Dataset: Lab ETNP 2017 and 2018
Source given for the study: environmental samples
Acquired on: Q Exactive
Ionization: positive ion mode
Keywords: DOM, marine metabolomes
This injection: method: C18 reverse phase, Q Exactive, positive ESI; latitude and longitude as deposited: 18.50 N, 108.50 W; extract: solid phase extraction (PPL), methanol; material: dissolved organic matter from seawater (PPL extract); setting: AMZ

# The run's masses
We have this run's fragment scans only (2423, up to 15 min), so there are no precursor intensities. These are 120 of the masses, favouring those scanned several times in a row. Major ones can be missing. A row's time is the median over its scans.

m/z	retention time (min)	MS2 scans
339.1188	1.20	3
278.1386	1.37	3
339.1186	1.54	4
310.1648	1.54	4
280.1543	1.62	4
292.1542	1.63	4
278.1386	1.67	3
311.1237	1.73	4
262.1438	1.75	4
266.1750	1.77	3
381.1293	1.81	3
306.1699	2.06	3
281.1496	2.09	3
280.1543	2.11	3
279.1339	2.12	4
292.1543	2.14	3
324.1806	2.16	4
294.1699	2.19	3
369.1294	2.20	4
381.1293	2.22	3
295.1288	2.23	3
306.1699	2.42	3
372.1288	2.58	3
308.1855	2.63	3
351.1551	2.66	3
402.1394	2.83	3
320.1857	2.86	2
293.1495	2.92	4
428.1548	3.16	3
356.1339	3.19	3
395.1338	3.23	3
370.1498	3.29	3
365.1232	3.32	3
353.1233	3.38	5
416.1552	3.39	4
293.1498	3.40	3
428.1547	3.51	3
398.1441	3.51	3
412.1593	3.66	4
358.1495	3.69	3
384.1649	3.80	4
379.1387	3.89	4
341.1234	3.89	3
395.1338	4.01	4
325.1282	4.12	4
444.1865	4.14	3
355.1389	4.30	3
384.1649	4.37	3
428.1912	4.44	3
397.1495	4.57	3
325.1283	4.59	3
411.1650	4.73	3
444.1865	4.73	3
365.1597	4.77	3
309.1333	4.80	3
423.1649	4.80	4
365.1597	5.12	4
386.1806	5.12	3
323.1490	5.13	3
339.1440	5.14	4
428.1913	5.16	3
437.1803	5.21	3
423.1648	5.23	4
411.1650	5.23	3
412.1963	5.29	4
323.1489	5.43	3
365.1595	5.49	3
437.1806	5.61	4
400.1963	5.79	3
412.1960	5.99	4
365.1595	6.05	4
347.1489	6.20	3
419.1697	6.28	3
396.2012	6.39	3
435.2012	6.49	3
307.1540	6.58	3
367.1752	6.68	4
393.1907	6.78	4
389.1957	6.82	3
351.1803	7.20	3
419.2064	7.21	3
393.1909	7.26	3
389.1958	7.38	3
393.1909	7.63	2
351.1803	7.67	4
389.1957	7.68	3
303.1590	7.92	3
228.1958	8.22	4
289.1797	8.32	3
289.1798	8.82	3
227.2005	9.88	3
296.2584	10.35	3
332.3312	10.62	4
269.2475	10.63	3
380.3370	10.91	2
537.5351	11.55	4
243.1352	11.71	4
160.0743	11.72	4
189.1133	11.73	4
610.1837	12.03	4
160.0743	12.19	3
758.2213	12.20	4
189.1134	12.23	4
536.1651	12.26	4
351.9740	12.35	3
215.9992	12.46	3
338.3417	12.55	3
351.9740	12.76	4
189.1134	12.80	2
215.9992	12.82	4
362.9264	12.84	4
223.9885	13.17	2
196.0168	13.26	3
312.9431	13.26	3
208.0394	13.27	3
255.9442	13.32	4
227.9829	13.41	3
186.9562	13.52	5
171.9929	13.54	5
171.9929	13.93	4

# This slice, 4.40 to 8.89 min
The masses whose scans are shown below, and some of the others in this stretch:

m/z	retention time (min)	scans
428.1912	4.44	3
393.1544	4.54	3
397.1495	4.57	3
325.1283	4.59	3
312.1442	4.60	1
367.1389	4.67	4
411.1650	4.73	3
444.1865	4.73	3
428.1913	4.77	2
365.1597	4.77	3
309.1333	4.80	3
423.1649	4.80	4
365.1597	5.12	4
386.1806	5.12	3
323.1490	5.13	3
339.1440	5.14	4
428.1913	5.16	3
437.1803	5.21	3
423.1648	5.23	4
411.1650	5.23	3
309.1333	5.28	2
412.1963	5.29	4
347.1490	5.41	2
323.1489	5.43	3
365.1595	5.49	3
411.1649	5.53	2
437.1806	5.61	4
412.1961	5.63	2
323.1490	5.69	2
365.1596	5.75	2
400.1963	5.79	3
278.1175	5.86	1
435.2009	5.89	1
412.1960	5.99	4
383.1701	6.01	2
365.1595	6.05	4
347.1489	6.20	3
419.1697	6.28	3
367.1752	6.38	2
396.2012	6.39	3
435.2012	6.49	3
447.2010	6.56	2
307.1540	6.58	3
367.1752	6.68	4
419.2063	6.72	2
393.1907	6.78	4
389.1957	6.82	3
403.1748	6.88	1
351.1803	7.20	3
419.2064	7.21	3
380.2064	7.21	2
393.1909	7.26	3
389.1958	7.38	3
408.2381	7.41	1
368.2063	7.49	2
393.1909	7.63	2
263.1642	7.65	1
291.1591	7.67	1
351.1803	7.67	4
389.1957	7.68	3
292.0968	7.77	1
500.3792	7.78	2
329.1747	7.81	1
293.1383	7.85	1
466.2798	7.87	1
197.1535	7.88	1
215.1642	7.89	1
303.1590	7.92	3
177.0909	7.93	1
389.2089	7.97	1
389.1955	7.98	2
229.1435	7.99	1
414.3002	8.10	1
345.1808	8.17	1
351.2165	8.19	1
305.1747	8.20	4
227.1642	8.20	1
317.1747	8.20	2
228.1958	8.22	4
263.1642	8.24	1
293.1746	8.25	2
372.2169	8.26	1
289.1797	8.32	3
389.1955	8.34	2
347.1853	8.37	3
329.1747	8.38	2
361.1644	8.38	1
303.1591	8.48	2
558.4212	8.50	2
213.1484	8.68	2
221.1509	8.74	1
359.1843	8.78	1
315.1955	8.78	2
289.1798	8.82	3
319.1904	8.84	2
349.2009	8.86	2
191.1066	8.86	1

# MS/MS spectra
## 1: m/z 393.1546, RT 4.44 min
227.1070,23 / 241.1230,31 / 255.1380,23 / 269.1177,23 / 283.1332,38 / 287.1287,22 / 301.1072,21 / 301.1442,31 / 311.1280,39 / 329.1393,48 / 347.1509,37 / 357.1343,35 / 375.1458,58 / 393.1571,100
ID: Precursor loses 2 H2O to 357.1343, CH2O2 + H2O to 329.1393. No formula scored well. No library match.

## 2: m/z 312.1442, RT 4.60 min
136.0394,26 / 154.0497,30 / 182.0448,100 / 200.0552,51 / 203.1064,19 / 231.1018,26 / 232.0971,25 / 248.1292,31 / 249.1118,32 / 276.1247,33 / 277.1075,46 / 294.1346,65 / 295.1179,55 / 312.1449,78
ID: Ion formula probably C15H22NO6+.
Peak formulas, by exact mass: 312.1449 precursor | 295.1179 C15H19O6+ (loss of NH3) | 294.1346 C15H20NO5+ (loss of H2O) | 277.1075 C15H17O5+ (loss of H2O + NH3) | 249.1118 C14H17O4+ (loss of CH5NO2) | 248.1292 C14H18NO3+ (loss of CH2O2 + H2O) | 232.0971 C13H14NO3+ | 231.1018 C14H15O3+ | 203.1064 C13H15O2+ (loss of C2H7NO4) | 200.0552 C8H10NO5+ (loss of C7H12O) | 182.0448 C8H8NO4+ (loss of C7H14O2) | 154.0497 C7H8NO3+ (loss of C8H14O3) | 136.0394 C7H6NO2+ (loss of C8H16O4)

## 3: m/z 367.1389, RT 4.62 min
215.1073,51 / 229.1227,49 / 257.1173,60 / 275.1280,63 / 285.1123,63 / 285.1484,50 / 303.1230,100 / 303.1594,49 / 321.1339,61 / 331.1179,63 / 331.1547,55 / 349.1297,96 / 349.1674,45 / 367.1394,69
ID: Ion C18H23O8+, likely [M+H]+ of C18H22O8; structure open.
Peak formulas, by exact mass: 367.1394 precursor | 331.1179 C18H19O6+ (loss of 2 H2O) | 321.1339 C17H21O6+ (loss of CH2O2) | 303.1230 C17H19O5+ (loss of CH2O2 + H2O) | 285.1123 C17H17O4+ | 275.1280 C16H19O4+ (loss of C2H4O4) | 257.1173 C16H17O3+ (loss of C2H6O5) | 229.1227 C15H17O2+ (loss of C3H6O6) | 215.1073 C14H15O2+ (loss of C4H8O6)

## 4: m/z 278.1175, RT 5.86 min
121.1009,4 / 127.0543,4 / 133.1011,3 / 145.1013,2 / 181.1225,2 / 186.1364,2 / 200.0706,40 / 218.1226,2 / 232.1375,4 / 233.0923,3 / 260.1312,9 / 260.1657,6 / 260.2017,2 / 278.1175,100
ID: Ion formula probably C18H16NO2+.
Peak formulas, by exact mass: 278.1175 precursor | 200.0706 C12H10NO2+ (loss of C6H6) | 127.0543 C10H7+ (loss of C8H9NO2)

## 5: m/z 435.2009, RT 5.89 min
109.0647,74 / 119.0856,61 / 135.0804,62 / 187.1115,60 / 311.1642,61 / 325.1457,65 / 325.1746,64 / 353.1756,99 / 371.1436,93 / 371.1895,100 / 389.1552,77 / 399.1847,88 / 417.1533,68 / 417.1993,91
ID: Ion formula probably C23H31O8+.
Peak formulas, by exact mass: 353.1756 C22H25O4+ | 311.1642 C20H23O3+ (loss of C3H8O5) | 187.1115 C13H15O+ | 135.0804 C9H11O+ | 119.0856 C9H11+ | 109.0647 C7H9O+

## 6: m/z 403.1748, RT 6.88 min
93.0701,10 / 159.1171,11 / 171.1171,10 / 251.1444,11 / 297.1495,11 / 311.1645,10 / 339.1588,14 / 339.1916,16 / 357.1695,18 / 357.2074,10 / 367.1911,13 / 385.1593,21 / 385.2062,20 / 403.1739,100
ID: The ion is C22H27O7+. This scan alone may not settle the call.
Peak formulas, by exact mass: 403.1739 precursor | 357.1695 C21H25O5+ (loss of CH2O2) | 339.1588 C21H23O4+ (loss of CH2O2 + H2O) | 311.1645 C20H23O3+ (loss of C2H4O4) | 297.1495 C19H21O3+ (loss of C3H6O4) | 171.1171 C13H15+ | 159.1171 C12H15+ | 93.0701 C7H9+

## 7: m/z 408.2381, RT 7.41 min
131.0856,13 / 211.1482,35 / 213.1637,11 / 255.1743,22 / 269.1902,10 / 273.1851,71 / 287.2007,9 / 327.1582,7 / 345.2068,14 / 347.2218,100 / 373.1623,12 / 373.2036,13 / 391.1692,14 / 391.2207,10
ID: Ion C22H34NO6+, likely [M+NH4]+ of C22H30O6; structure open.
Peak formulas, by exact mass: 347.2218 C21H31O4+ (loss of CH3NO2) | 345.2068 C21H29O4+ (loss of CH5NO2) | 327.1582 C20H23O4+ | 287.2007 C19H27O2+ (loss of C3H7NO4) | 273.1851 C18H25O2+ (loss of C4H9NO4) | 269.1902 C19H25O+ (loss of C3H9NO5) | 255.1743 C18H23O+ (loss of C4H11NO5) | 213.1637 C16H21+ (loss of C6H13NO6) | 211.1482 C16H19+ (loss of C6H15NO6) | 131.0856 C10H11+

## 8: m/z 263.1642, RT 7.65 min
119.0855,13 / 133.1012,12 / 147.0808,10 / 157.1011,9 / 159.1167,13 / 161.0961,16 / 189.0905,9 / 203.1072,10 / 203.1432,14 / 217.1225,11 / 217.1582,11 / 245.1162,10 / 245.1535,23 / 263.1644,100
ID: Level 3: related to the [M+H]+ ion of parthenolide, C=C1C(=O)OC2C1CCC(C)=CCCC1(C)OC21, with +CH2 (+14.0157 Da). Formula C16H22O3, [M+H]+. The scaffold is a hypothesis.
Peak formulas, by exact mass: 263.1644 precursor | 245.1535 C16H21O2+ (loss of H2O) | 217.1582 C15H21O+ (loss of CH2O2) | 217.1225 C14H17O2+ (loss of C2H6O) | 203.1432 C14H19O+ (loss of C2H4O2) | 203.1072 C13H15O2+ (loss of C3H8O) | 189.0905 C12H13O2+ (loss of C4H10O) | 161.0961 C11H13O+ (loss of C5H10O2) | 159.1167 C12H15+ (loss of C4H8O3) | 157.1011 C12H13+ (loss of C4H10O3) | 147.0808 C10H11O+ (loss of C6H12O2) | 133.1012 C10H13+ (loss of C6H10O3) | 119.0855 C9H11+ (loss of C7H12O3)

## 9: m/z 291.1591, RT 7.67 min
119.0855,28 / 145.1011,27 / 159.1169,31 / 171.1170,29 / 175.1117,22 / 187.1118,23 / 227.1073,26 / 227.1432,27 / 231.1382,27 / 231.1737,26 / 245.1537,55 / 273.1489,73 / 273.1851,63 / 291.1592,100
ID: The ion is C17H23O4+.
Peak formulas, by exact mass: 291.1592 precursor | 273.1489 C17H21O3+ (loss of H2O) | 245.1537 C16H21O2+ (loss of CH2O2) | 231.1382 C15H19O2+ (loss of C2H4O2) | 227.1432 C16H19O+ (loss of CH2O2 + H2O) | 227.1073 C15H15O2+ | 187.1118 C13H15O+ (loss of C4H8O3) | 175.1117 C12H15O+ (loss of C5H8O3) | 171.1170 C13H15+ (loss of C4H8O4) | 159.1169 C12H15+ (loss of C5H8O4) | 145.1011 C11H13+ (loss of C6H10O4) | 119.0855 C9H11+ (loss of C8H12O4)

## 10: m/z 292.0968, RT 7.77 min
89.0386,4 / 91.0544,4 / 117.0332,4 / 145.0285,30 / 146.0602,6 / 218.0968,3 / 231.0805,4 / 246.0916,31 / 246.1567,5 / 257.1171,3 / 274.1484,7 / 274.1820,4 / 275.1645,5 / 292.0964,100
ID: The ion is C18H14NO3+.
Peak formulas, by exact mass: 292.0964 precursor | 246.0916 C17H12NO+ (loss of CH2O2) | 231.0805 C17H11O+ (loss of CH3NO2) | 218.0968 C16H12N+ (loss of C2H2O3) | 146.0602 C9H8NO+ (loss of C9H6O2) | 145.0285 C9H5O2+ (loss of C9H9NO) | 117.0332 C8H5O+ (loss of C10H9NO2) | 91.0544 C7H7+ | 89.0386 C7H5+

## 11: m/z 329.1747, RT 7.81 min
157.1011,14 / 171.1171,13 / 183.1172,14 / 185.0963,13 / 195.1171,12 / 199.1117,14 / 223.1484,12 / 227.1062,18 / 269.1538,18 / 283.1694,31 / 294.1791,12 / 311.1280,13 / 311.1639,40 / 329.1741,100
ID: The ion is C20H25O4+.
Peak formulas, by exact mass: 329.1741 precursor | 311.1639 C20H23O3+ (loss of H2O) | 283.1694 C19H23O2+ (loss of CH2O2) | 269.1538 C18H21O2+ (loss of C2H4O2) | 227.1062 C15H15O2+ (loss of C5H10O2) | 223.1484 C17H19+ (loss of C3H6O4) | 199.1117 C14H15O+ (loss of C6H10O3) | 195.1171 C15H15+ (loss of C5H10O4) | 185.0963 C13H13O+ (loss of C7H12O3) | 183.1172 C14H15+ (loss of C6H10O4) | 171.1171 C13H15+ (loss of C7H10O4) | 157.1011 C12H13+ (loss of C8H12O4)

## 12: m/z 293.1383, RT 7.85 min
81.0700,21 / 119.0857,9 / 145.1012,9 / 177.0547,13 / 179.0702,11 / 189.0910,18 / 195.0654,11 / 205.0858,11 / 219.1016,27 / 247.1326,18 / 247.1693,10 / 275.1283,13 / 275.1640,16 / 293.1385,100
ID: The ion is C16H21O5+.
Peak formulas, by exact mass: 293.1385 precursor | 275.1283 C16H19O4+ (loss of H2O) | 247.1326 C15H19O3+ (loss of CH2O2) | 219.1016 C13H15O3+ (loss of C3H6O2) | 205.0858 C12H13O3+ (loss of C4H8O2) | 195.0654 C10H11O4+ (loss of C6H10O) | 189.0910 C12H13O2+ (loss of C4H8O3) | 179.0702 C10H11O3+ (loss of C6H10O2) | 177.0547 C10H9O3+ (loss of C6H12O2) | 145.1012 C11H13+ (loss of C5H8O5) | 119.0857 C9H11+ (loss of C7H10O5) | 81.0700 C6H9+

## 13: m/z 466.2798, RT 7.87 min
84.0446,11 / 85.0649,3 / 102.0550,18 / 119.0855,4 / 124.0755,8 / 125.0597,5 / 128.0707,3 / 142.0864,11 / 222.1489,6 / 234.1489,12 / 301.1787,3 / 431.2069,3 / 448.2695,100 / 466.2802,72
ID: The ion is C25H40NO7+.
Peak formulas, by exact mass: 466.2802 precursor | 448.2695 C25H38NO6+ (loss of H2O) | 234.1489 C14H20NO2+ | 222.1489 C13H20NO2+ | 142.0864 C7H12NO2+ | 125.0597 C7H9O2+ | 124.0755 C7H10NO+ | 102.0550 C4H8NO2+ | 84.0446 C4H6NO+

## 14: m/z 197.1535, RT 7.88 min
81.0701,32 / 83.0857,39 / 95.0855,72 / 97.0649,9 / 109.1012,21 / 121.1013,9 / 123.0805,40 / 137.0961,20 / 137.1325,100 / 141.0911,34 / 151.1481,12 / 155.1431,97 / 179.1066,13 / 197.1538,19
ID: The ion is C12H21O2+.
Peak formulas, by exact mass: 197.1538 precursor | 155.1431 C10H19O+ (loss of C2H2O) | 151.1481 C11H19+ (loss of CH2O2) | 141.0911 C8H13O2+ (loss of C4H8) | 137.1325 C10H17+ (loss of C2H4O2) | 137.0961 C9H13O+ (loss of C3H8O) | 123.0805 C8H11O+ (loss of C4H10O) | 121.1013 C9H13+ (loss of C3H8O2) | 109.1012 C8H13+ (loss of C4H8O2) | 97.0649 C6H9O+ (loss of C6H12O) | 95.0855 C7H11+ (loss of C5H10O2) | 83.0857 C6H11+ (loss of C6H10O2) | 81.0701 C6H9+ (loss of C6H12O2)

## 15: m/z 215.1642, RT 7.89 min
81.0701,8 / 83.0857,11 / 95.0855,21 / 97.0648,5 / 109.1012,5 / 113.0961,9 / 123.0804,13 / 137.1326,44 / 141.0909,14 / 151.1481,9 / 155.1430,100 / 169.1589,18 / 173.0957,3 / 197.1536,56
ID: Ion C12H23O3+, likely [M+H]+ of C12H22O3; structure open.
Peak formulas, by exact mass: 197.1536 C12H21O2+ (loss of H2O) | 169.1589 C11H21O+ (loss of CH2O2) | 155.1430 C10H19O+ (loss of C2H4O2) | 151.1481 C11H19+ (loss of CH2O2 + H2O) | 141.0909 C8H13O2+ (loss of C4H10O) | 137.1326 C10H17+ (loss of C2H6O3) | 113.0961 C7H13O+ (loss of C5H10O2) | 109.1012 C8H13+ (loss of C4H10O3) | 97.0648 C6H9O+ (loss of C6H14O2) | 95.0855 C7H11+ (loss of C5H12O3) | 83.0857 C6H11+ (loss of C6H12O3) | 81.0701 C6H9+ (loss of C6H14O3)

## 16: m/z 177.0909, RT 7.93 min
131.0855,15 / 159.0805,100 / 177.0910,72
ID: The ion is C11H13O2+.
Peak formulas, by exact mass: 177.0910 precursor | 159.0805 C11H11O+ (loss of H2O) | 131.0855 C10H11+ (loss of CH2O2)

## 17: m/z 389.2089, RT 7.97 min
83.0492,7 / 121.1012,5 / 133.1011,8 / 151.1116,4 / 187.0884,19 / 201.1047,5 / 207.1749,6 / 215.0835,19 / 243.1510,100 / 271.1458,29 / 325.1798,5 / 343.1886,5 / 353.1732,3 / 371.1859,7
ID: Precursor loses C6H10O4 to 243.1510. Fragments with one fitting formula: 133.1011 C10H13+, 121.1012 C9H13+, 83.0492 C5H7O+. Ranked ion formulas (unconfirmed): C19H34O6P+ 0.33. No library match.

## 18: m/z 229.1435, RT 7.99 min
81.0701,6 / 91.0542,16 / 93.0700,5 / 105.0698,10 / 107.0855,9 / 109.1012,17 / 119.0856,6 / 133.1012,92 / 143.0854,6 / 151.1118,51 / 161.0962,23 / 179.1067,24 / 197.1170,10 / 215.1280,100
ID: Ion C12H21O4+, likely [M+H]+ of C12H20O4; structure open.
Peak formulas, by exact mass: 215.1280 C11H19O4+ (loss of CH2) | 197.1170 C11H17O3+ (loss of CH4O) | 179.1067 C11H15O2+ | 161.0962 C11H13O+ | 151.1118 C10H15O+ (loss of C2H6O3) | 143.0854 C11H11+ | 133.1012 C10H13+ | 119.0856 C9H11+ | 109.1012 C8H13+ (loss of C4H8O4) | 107.0855 C8H11+ (loss of C4H10O4) | 105.0698 C8H9+ | 93.0700 C7H9+ (loss of C5H12O4) | 91.0542 C7H7+ | 81.0701 C6H9+ (loss of C6H12O4)

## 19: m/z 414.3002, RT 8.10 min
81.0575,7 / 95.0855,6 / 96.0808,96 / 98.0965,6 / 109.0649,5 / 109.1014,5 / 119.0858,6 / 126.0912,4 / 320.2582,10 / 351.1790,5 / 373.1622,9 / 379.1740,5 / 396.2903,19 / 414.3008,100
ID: The ion is C26H40NO3+.
Peak formulas, by exact mass: 414.3008 precursor | 396.2903 C26H38NO2+ (loss of H2O) | 320.2582 C20H34NO2+ (loss of C6H6O) | 126.0912 C7H12NO+ | 119.0858 C9H11+ | 109.1014 C8H13+ | 109.0649 C7H9O+ | 98.0965 C6H12N+ | 96.0808 C6H10N+ | 95.0855 C7H11+

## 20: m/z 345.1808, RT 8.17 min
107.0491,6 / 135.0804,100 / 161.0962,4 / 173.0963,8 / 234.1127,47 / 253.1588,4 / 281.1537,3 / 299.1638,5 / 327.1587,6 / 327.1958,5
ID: The ion is C19H25N2O4+.
Peak formulas, by exact mass: 234.1127 C13H16NO3+ (loss of C6H9NO) | 173.0963 C12H13O+ (loss of C7H12N2O3) | 135.0804 C9H11O+ | 107.0491 C7H7O+

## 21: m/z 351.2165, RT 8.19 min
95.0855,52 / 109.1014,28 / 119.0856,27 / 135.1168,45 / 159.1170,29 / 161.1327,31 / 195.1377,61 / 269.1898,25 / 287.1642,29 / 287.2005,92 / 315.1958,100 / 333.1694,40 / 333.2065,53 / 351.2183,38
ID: The ion is C20H31O5+.
Peak formulas, by exact mass: 351.2183 precursor | 333.2065 C20H29O4+ (loss of H2O) | 315.1958 C20H27O3+ (loss of 2 H2O) | 287.2005 C19H27O2+ (loss of CH2O2 + H2O) | 287.1642 C18H23O3+ | 269.1898 C19H25O+ | 195.1377 C12H19O2+ (loss of C8H12O3) | 161.1327 C12H17+ (loss of C8H14O5) | 159.1170 C12H15+ (loss of C8H16O5) | 135.1168 C10H15+ | 119.0856 C9H11+ | 109.1014 C8H13+ | 95.0855 C7H11+

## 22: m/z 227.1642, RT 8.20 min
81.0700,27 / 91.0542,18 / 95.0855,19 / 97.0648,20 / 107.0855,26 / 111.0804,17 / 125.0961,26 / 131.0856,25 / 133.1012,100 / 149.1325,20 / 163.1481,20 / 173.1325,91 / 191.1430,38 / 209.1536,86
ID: The ion is C13H23O3+.
Peak formulas, by exact mass: 209.1536 C13H21O2+ (loss of H2O) | 191.1430 C13H19O+ (loss of 2 H2O) | 173.1325 C13H17+ (loss of 3 H2O) | 163.1481 C12H19+ (loss of CH2O2 + H2O) | 149.1325 C11H17+ (loss of C2H6O3) | 133.1012 C10H13+ | 131.0856 C10H11+ | 125.0961 C8H13O+ (loss of C5H10O2) | 111.0804 C7H11O+ (loss of C6H12O2) | 107.0855 C8H11+ (loss of C5H12O3) | 97.0648 C6H9O+ (loss of C7H14O2) | 95.0855 C7H11+ (loss of C6H12O3) | 91.0542 C7H7+ | 81.0700 C6H9+ (loss of C7H14O3)

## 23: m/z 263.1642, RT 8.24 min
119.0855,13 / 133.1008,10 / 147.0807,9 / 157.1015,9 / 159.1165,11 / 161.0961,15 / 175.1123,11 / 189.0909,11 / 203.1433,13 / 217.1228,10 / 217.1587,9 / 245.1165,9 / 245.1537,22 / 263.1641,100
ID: The ion is C16H23O3+.
Peak formulas, by exact mass: 263.1641 precursor | 245.1537 C16H21O2+ (loss of H2O) | 217.1587 C15H21O+ (loss of CH2O2) | 217.1228 C14H17O2+ (loss of C2H6O) | 203.1433 C14H19O+ (loss of C2H4O2) | 189.0909 C12H13O2+ (loss of C4H10O) | 175.1123 C12H15O+ (loss of C4H8O2) | 161.0961 C11H13O+ (loss of C5H10O2) | 159.1165 C12H15+ (loss of C4H8O3) | 157.1015 C12H13+ (loss of C4H10O3) | 147.0807 C10H11O+ (loss of C6H12O2) | 133.1008 C10H13+ (loss of C6H10O3) | 119.0855 C9H11+ (loss of C7H12O3)

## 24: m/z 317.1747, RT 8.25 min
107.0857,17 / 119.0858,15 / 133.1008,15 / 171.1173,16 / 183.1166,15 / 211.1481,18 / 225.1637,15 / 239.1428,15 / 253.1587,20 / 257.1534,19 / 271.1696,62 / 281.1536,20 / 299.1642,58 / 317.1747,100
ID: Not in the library, but it fragments like a known compound (C=C1CCC2C(C)(CO)C(O)CCC2(C)C1C=CC1=CCOC1=O) offset by -16.0313 = -CH4. Formula C19H24O4, [M+H]+. The link is tentative.
Peak formulas, by exact mass: 317.1747 precursor | 299.1642 C19H23O3+ (loss of H2O) | 271.1696 C18H23O2+ (loss of CH2O2) | 253.1587 C18H21O+ (loss of CH2O2 + H2O) | 225.1637 C17H21+ (loss of C2H4O4) | 211.1481 C16H19+ (loss of C3H6O4) | 183.1166 C14H15+ (loss of C5H10O4) | 171.1173 C13H15+ (loss of C6H10O4) | 133.1008 C10H13+ (loss of C9H12O4) | 119.0858 C9H11+ (loss of C10H14O4) | 107.0857 C8H11+

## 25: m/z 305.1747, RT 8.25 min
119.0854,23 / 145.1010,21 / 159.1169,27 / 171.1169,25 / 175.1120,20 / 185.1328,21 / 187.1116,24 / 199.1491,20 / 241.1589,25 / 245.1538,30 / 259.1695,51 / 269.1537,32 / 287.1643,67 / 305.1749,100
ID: The ion is C18H25O4+.
Peak formulas, by exact mass: 305.1749 precursor | 287.1643 C18H23O3+ (loss of H2O) | 269.1537 C18H21O2+ (loss of 2 H2O) | 259.1695 C17H23O2+ (loss of CH2O2) | 245.1538 C16H21O2+ (loss of C2H4O2) | 241.1589 C17H21O+ (loss of CH2O2 + H2O) | 199.1491 C15H19+ (loss of C3H6O4) | 187.1116 C13H15O+ (loss of C5H10O3) | 185.1328 C14H17+ (loss of C4H8O4) | 175.1120 C12H15O+ (loss of C6H10O3) | 171.1169 C13H15+ (loss of C5H10O4) | 159.1169 C12H15+ (loss of C6H10O4) | 145.1010 C11H13+ (loss of C7H12O4) | 119.0854 C9H11+ (loss of C9H14O4)

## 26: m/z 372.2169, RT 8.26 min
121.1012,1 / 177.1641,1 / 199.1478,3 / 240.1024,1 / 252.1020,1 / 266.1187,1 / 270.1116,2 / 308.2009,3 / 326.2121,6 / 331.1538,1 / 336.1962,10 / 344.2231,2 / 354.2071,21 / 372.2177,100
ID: The ion is C22H30NO4+.
Peak formulas, by exact mass: 372.2177 precursor | 354.2071 C22H28NO3+ (loss of H2O) | 344.2231 C21H30NO3+ (loss of CO) | 336.1962 C22H26NO2+ (loss of 2 H2O) | 326.2121 C21H28NO2+ (loss of CH2O2) | 308.2009 C21H26NO+ (loss of CH2O2 + H2O) | 270.1116 C16H16NO3+ (loss of C6H14O) | 240.1024 C15H14NO2+ (loss of C7H16O2) | 199.1478 C15H19+ (loss of C7H11NO4) | 177.1641 C13H21+ (loss of C9H9NO4) | 121.1012 C9H13+

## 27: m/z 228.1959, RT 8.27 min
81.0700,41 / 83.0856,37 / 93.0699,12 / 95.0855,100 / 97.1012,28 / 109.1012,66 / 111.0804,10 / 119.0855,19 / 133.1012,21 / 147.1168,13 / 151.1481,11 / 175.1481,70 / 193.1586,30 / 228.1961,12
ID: The ion is C13H26NO2+. Likely class: Fatty Acyls.
Peak formulas, by exact mass: 228.1961 precursor | 193.1586 C13H21O+ (loss of H2O + NH3) | 175.1481 C13H19+ (loss of 2 H2O + NH3) | 151.1481 C11H19+ (loss of C2H7NO2) | 147.1168 C11H15+ | 133.1012 C10H13+ | 119.0855 C9H11+ | 111.0804 C7H11O+ (loss of C6H15NO) | 109.1012 C8H13+ (loss of C5H13NO2) | 97.1012 C7H13+ (loss of C6H13NO2) | 95.0855 C7H11+ (loss of C6H15NO2) | 93.0699 C7H9+ | 83.0856 C6H11+ (loss of C7H15NO2) | 81.0700 C6H9+ (loss of C7H17NO2)

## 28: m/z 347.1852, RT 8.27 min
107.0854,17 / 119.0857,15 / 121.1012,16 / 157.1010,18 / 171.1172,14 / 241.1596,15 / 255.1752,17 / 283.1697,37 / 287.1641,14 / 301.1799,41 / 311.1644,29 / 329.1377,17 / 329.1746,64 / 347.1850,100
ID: The ion is C20H27O5+.
Peak formulas, by exact mass: 347.1850 precursor | 329.1746 C20H25O4+ (loss of H2O) | 311.1644 C20H23O3+ (loss of 2 H2O) | 301.1799 C19H25O3+ (loss of CH2O2) | 287.1641 C18H23O3+ (loss of C2H4O2) | 283.1697 C19H23O2+ (loss of CH2O2 + H2O) | 255.1752 C18H23O+ (loss of C2H4O4) | 241.1596 C17H21O+ (loss of C3H6O4) | 171.1172 C13H15+ (loss of C7H12O5) | 157.1010 C12H13+ (loss of C8H14O5) | 121.1012 C9H13+ | 119.0857 C9H11+ | 107.0854 C8H11+

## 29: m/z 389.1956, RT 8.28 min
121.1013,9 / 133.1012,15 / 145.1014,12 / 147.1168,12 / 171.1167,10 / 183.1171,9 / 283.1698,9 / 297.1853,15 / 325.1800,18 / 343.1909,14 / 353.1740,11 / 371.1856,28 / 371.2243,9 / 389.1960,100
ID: The ion is C22H29O6+.
Peak formulas, by exact mass: 389.1960 precursor | 371.1856 C22H27O5+ (loss of H2O) | 353.1740 C22H25O4+ (loss of 2 H2O) | 343.1909 C21H27O4+ (loss of CH2O2) | 325.1800 C21H25O3+ (loss of CH2O2 + H2O) | 297.1853 C20H25O2+ (loss of C2H4O4) | 283.1698 C19H23O2+ (loss of C3H6O4) | 183.1171 C14H15+ | 171.1167 C13H15+ | 147.1168 C11H15+ | 145.1014 C11H13+ | 133.1012 C10H13+ | 121.1013 C9H13+

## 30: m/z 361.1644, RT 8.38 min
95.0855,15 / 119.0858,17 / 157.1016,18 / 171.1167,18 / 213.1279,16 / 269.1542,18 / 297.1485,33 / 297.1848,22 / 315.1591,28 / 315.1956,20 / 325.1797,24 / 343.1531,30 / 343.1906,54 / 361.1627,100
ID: Ion C20H25O6+, likely [M+H]+ of C20H24O6; structure open.
Peak formulas, by exact mass: 361.1627 precursor | 343.1531 C20H23O5+ (loss of H2O) | 315.1591 C19H23O4+ (loss of CH2O2) | 297.1485 C19H21O3+ (loss of CH2O2 + H2O) | 269.1542 C18H21O2+ (loss of C2H4O4) | 213.1279 C15H17O+ (loss of C5H8O5) | 171.1167 C13H15+ (loss of C7H10O6) | 157.1016 C12H13+ | 119.0858 C9H11+ | 95.0855 C7H11+

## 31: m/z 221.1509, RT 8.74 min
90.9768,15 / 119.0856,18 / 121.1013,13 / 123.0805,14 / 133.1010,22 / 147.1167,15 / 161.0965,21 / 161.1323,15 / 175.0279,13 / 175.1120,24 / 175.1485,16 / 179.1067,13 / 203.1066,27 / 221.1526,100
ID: Ion C12H22NaO2+, likely [M+Na]+ of C12H22O2; structure open.

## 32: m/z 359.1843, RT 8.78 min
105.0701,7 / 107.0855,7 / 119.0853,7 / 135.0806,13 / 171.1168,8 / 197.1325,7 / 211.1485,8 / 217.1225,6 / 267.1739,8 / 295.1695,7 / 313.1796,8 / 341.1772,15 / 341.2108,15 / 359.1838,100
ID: The ion is C21H27O5+. This scan alone may not settle the call.
Peak formulas, by exact mass: 359.1838 precursor | 313.1796 C20H25O3+ (loss of CH2O2) | 295.1695 C20H23O2+ (loss of CH2O2 + H2O) | 267.1739 C19H23O+ (loss of C2H4O4) | 217.1225 C14H17O2+ (loss of C7H10O3) | 211.1485 C16H19+ (loss of C5H8O5) | 197.1325 C15H17+ (loss of C6H10O5) | 171.1168 C13H15+ (loss of C8H12O5) | 135.0806 C9H11O+ | 119.0853 C9H11+ | 107.0855 C8H11+ | 105.0701 C8H9+

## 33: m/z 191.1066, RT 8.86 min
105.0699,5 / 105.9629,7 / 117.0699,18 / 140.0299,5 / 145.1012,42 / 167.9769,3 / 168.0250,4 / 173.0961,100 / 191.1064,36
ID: Ion C12H15O2+, likely [M+H]+ of C12H14O2; structure open.
Peak formulas, by exact mass: 191.1064 precursor | 173.0961 C12H13O+ (loss of H2O) | 145.1012 C11H13+ (loss of CH2O2) | 117.0699 C9H9+ (loss of C3H6O2) | 105.0699 C8H9+ (loss of C4H6O2)

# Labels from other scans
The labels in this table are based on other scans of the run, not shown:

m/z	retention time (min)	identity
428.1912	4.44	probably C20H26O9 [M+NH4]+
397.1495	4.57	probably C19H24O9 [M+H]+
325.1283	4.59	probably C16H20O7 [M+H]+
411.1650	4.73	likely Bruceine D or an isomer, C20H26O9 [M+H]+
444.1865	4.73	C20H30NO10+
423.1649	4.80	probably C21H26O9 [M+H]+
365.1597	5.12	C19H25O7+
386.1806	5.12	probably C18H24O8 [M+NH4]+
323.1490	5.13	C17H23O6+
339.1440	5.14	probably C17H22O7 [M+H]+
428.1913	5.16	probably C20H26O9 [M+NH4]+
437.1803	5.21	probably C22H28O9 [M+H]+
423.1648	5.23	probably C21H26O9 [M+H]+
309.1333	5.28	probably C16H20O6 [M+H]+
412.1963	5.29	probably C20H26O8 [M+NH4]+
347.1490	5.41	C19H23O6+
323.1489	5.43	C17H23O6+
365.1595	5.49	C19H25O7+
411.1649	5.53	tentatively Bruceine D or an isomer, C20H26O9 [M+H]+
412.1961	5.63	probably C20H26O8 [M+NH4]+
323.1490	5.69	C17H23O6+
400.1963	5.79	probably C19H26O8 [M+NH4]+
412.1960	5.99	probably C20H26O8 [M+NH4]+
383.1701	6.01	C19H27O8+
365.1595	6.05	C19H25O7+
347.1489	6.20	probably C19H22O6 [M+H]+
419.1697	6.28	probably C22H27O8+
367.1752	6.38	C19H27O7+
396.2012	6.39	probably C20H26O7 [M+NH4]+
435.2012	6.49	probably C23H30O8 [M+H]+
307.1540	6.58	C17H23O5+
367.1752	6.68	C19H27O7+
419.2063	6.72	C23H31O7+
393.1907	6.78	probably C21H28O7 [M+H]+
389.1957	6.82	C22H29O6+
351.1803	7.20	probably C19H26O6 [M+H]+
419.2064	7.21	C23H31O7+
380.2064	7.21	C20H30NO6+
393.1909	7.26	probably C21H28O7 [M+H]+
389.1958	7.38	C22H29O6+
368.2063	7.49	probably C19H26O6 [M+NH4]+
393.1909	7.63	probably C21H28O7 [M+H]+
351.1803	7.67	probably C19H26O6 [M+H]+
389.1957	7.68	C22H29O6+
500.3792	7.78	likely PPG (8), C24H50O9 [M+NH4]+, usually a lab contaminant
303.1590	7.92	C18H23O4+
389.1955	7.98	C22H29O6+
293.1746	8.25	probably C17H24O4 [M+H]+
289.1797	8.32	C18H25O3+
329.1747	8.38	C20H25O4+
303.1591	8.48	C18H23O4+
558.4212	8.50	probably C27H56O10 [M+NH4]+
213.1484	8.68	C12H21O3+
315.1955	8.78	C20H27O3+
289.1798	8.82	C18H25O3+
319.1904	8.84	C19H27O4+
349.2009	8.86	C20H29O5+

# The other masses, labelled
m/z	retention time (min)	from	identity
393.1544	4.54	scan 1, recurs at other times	no label (perhaps background, or a peak's tail)
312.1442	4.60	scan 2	tentatively C15H22NO6+
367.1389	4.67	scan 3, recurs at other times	probably C18H22O8 [M+H]+ (perhaps background, or a peak's tail)
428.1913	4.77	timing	probably [M+NH4]+ of the molecule that gives 411.1650 (likely Bruceine D or an isomer)
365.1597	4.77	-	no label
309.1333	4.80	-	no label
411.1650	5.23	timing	probably [M+H]+ of the molecule that gives 428.1913 (C20H26O9)
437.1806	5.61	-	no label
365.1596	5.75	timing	probably [M+H-H2O]+ of the molecule that gives 400.1963 (C19H26O8)
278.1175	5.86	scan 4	tentatively C18H16NO2+
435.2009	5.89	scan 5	tentatively C23H31O8+
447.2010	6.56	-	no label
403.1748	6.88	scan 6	probably C22H27O7+
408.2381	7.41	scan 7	probably C22H30O6 [M+NH4]+
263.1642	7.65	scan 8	probably C16H22O3 [M+H]+
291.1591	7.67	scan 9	C17H23O4+
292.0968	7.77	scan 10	C18H14NO3+
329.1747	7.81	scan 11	C20H25O4+
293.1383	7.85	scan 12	C16H21O5+
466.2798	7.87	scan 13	C25H40NO7+
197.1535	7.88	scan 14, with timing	probably [M+H-H2O]+ of the molecule that gives 215.1642 (C12H22O3)
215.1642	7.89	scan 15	probably C12H22O3 [M+H]+
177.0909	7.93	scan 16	C11H13O2+
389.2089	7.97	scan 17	no label
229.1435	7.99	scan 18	probably C12H20O4 [M+H]+
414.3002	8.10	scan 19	C26H40NO3+
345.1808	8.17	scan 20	C19H25N2O4+
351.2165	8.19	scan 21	C20H31O5+
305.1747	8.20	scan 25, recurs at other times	C18H25O4+ (perhaps background, or a peak's tail)
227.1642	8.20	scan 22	C13H23O3+
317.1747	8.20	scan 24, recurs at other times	probably C19H24O4 [M+H]+ (perhaps background, or a peak's tail)
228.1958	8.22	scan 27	C13H26NO2+
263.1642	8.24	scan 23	C16H23O3+
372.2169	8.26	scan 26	C22H30NO4+
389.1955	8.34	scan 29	C22H29O6+
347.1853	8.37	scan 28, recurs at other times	C20H27O5+ (perhaps background, or a peak's tail)
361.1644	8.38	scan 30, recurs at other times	probably C20H24O6 [M+H]+ (perhaps background, or a peak's tail)
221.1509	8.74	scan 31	probably C12H22O2 [M+Na]+
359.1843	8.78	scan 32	probably C21H27O5+
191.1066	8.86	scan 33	probably C12H14O2 [M+H]+

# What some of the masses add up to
- At 4.73 min, 2 masses probably come from one molecule, likely Bruceine D or an isomer (C20H26O9): 411.1650 [M+H]+ and 428.1913 [M+NH4]+.
- At 5.16 min, 2 masses probably come from one molecule, C20H26O9: 428.1913 [M+NH4]+ and 411.1650 [M+H]+.
- At 5.79 min, 2 masses probably come from one molecule, C19H26O8: 400.1963 [M+NH4]+ and 365.1596 [M+H-H2O]+.
- At 7.89 min, 2 masses probably come from one molecule, C12H22O3: 215.1642 [M+H]+ and 197.1535 [M+H-H2O]+.